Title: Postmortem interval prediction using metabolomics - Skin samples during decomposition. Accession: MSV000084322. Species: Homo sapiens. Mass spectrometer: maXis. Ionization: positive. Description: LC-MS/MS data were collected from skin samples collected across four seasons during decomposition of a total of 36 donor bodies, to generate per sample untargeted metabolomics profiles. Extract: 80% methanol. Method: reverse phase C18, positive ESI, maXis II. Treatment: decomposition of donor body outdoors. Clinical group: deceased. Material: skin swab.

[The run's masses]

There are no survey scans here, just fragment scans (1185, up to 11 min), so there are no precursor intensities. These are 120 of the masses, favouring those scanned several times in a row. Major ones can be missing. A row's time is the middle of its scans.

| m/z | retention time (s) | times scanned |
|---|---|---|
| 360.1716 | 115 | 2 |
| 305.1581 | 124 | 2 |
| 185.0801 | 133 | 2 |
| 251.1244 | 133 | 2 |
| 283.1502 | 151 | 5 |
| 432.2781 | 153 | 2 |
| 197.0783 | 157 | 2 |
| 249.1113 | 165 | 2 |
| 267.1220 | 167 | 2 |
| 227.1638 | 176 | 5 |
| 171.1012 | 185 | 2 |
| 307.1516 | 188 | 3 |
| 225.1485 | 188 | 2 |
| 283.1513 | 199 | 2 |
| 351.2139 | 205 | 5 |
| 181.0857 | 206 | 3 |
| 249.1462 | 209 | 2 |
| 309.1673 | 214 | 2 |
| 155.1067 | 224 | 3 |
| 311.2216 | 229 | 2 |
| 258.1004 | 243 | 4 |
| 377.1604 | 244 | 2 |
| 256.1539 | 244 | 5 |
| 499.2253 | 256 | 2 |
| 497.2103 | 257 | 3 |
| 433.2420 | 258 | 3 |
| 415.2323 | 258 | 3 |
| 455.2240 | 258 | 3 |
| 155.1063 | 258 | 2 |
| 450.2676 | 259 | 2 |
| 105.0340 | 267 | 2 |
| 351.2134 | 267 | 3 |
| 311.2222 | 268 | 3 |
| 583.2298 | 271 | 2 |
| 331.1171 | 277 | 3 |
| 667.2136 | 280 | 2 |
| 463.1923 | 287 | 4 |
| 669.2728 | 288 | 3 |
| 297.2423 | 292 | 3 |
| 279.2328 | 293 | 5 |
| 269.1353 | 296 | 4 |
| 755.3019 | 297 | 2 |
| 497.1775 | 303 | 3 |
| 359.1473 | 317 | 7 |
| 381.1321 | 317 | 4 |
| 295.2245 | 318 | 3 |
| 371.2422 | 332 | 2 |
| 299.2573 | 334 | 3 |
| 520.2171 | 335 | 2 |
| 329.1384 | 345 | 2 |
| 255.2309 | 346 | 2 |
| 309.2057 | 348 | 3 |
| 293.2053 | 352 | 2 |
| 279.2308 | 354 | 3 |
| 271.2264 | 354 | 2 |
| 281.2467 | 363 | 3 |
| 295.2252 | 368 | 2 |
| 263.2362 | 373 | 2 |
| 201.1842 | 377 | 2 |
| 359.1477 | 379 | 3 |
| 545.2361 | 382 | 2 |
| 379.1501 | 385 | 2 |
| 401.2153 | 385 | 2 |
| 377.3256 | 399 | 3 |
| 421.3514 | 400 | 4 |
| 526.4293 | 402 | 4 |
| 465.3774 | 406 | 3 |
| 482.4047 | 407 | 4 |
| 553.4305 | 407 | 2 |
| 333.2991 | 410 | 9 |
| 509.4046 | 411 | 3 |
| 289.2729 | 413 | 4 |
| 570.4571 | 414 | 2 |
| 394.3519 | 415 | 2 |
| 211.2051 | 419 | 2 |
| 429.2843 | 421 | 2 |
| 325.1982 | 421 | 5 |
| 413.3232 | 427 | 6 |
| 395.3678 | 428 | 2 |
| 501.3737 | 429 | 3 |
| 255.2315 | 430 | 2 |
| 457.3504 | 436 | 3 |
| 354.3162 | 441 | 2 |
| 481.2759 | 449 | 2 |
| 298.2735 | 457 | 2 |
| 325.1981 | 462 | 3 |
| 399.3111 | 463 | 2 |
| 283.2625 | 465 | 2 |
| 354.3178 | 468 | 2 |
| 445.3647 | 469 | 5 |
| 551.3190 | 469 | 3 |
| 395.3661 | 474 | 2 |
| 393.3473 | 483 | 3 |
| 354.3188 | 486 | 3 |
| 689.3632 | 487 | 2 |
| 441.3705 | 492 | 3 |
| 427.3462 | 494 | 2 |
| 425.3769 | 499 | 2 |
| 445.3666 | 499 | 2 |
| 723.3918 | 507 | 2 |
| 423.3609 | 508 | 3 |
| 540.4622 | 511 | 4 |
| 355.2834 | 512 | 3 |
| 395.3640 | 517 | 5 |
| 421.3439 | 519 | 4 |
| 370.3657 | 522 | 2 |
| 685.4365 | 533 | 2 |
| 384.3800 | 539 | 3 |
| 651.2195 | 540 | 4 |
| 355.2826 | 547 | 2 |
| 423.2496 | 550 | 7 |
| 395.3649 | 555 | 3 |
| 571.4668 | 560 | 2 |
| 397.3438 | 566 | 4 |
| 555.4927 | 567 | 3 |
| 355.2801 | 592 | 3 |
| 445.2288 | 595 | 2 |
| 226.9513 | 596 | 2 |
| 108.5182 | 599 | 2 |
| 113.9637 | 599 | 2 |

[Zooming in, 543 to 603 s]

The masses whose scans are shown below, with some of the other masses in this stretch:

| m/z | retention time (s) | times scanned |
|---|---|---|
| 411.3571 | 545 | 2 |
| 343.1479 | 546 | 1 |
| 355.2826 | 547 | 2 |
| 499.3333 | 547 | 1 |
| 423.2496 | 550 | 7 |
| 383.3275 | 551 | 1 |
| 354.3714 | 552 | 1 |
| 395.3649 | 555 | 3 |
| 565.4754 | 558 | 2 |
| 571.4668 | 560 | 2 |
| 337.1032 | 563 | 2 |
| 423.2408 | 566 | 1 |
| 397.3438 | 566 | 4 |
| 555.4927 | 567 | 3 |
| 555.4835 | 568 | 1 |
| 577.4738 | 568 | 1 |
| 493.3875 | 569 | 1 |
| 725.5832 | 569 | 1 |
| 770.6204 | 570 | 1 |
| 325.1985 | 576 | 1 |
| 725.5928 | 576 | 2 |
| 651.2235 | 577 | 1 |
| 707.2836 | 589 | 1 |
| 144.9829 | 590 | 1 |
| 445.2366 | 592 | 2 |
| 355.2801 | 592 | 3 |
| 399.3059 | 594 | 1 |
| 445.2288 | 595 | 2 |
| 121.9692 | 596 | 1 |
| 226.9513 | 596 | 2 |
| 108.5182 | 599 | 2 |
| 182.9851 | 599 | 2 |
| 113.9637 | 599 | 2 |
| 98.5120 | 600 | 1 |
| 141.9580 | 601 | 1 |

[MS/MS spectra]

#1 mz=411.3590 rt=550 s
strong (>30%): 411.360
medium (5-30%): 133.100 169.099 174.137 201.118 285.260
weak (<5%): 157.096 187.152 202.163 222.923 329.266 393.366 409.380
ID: Tentative composition C29H47O+. This scan alone may not settle the call.

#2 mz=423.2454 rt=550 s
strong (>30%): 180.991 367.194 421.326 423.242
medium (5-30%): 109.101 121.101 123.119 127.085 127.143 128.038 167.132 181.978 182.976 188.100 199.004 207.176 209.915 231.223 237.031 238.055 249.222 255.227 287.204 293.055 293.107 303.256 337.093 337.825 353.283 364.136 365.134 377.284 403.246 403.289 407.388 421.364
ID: Tentative composition C20H40O7P+. This scan alone may not settle the call.

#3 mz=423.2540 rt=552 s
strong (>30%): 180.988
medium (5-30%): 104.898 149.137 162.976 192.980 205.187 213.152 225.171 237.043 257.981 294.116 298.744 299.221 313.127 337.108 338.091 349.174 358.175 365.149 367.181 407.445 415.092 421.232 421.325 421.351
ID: Tentative composition C20H40O7P+. This scan alone may not settle the call.

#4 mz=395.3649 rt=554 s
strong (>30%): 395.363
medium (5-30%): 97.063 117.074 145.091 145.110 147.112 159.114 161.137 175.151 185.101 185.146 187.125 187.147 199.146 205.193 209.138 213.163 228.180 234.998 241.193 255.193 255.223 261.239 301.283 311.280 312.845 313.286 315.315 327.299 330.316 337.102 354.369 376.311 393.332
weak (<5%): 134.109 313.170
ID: Tentative composition C29H47+. This scan alone may not settle the call. Much of the strong signal is not assigned to this ion.

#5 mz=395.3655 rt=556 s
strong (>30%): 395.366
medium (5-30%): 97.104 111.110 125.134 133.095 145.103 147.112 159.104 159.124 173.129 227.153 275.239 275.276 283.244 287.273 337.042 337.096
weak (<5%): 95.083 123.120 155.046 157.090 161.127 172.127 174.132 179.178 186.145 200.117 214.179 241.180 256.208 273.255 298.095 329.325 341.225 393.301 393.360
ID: Tentative composition C29H47+. This scan alone may not settle the call.

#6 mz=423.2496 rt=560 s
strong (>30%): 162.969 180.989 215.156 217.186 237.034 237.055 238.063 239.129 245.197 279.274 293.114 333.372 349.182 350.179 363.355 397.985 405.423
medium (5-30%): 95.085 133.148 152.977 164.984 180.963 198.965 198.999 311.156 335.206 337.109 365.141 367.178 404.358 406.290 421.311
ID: Tentative composition C20H40O7P+. This scan alone may not settle the call. Much of the strong signal is not assigned to this ion.

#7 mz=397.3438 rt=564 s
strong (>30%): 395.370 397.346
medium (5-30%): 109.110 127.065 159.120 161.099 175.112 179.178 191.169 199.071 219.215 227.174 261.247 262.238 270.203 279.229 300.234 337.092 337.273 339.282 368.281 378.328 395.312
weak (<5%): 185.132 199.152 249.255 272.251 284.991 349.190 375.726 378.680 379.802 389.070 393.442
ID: Tentative composition C28H45O+. This scan alone may not settle the call.

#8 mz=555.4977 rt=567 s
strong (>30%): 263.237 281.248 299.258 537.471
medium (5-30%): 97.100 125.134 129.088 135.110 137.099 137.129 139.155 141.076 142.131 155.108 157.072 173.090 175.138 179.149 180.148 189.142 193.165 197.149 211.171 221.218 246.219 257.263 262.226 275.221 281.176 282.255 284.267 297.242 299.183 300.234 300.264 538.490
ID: Tentative composition C34H67O5+.

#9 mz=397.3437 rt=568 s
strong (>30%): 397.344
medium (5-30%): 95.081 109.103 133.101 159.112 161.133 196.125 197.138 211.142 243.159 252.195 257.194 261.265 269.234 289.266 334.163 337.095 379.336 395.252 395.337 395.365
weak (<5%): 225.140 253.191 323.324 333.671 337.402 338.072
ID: Tentative composition C28H45O+. This scan alone may not settle the call.

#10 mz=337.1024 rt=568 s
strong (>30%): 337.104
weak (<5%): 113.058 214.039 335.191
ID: Likely Diethylene glycol dibenzoate, O=C(OCCOCCOC(=O)c1ccccc1)c1ccccc1 (C18H18O5, [M+Na]+). This ion alone may not settle the call.

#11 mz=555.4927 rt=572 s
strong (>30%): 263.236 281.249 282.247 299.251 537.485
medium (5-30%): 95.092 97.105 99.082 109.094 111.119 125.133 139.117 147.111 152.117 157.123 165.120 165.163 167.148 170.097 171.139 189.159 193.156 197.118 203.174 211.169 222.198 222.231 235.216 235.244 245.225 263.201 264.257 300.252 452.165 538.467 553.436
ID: Tentative composition C34H67O5+. This scan alone may not settle the call. Much of the strong signal is not assigned to this ion.

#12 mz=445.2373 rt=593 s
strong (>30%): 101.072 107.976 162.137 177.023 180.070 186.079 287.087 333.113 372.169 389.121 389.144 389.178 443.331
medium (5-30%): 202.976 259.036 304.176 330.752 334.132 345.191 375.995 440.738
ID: Precursor loses C4H8 to 389.178. Small ions: 101.072 C4H9N2O+.

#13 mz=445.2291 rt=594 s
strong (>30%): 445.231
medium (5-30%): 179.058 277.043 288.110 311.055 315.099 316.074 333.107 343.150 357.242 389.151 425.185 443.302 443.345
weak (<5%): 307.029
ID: Tentative composition C20H39NaO7P+. This scan alone may not settle the call.

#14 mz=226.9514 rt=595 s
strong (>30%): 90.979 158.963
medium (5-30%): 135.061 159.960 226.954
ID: Likely salt cluster ion. This scan alone may not settle the call.

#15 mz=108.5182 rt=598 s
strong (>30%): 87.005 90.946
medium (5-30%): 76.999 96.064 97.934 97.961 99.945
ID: Likely inorganic or metal-containing ion. This scan alone may not settle the call.

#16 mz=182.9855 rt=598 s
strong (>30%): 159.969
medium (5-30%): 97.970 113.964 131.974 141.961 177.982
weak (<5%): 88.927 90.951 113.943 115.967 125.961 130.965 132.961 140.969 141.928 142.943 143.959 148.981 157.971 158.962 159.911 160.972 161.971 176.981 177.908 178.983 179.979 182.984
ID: Likely inorganic or metal-containing ion.

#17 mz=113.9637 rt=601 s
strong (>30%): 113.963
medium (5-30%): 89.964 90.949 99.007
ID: Likely inorganic or metal-containing ion. This scan alone may not settle the call.

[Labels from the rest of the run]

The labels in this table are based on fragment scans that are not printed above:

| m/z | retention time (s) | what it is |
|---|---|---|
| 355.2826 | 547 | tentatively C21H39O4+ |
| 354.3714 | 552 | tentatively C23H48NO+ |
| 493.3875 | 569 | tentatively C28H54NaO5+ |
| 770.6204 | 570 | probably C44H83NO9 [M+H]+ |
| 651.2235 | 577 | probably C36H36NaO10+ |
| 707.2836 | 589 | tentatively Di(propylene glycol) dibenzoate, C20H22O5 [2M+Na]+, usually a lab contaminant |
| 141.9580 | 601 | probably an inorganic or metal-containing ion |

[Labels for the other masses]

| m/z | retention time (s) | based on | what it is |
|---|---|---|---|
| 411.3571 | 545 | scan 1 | tentatively C29H47O+ |
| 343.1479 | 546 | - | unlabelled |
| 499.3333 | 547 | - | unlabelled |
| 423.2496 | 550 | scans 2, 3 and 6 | tentatively C20H40O7P+ |
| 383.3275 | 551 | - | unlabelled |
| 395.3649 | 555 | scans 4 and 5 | tentatively C29H47+ (the spectrum may be mixed) |
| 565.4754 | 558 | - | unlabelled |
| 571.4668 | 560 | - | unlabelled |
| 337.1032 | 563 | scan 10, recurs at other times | likely Diethylene glycol dibenzoate, C18H18O5 [M+Na]+, usually a lab contaminant (perhaps background, or a peak's tail) |
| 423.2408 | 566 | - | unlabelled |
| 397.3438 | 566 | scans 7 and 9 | tentatively C28H45O+ |
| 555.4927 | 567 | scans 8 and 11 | tentatively C34H67O5+ |
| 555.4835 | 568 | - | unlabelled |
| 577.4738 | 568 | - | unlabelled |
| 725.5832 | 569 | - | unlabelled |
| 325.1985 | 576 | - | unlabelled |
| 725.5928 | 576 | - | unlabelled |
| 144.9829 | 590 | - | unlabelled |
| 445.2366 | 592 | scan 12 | unlabelled |
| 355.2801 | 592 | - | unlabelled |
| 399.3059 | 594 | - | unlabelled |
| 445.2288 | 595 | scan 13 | tentatively C20H39NaO7P+ |
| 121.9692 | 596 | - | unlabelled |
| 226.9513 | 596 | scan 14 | probably a salt cluster ion |
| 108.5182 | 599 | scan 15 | probably an inorganic or metal-containing ion |
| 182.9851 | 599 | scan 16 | probably an inorganic or metal-containing ion |
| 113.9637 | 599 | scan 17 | probably an inorganic or metal-containing ion |
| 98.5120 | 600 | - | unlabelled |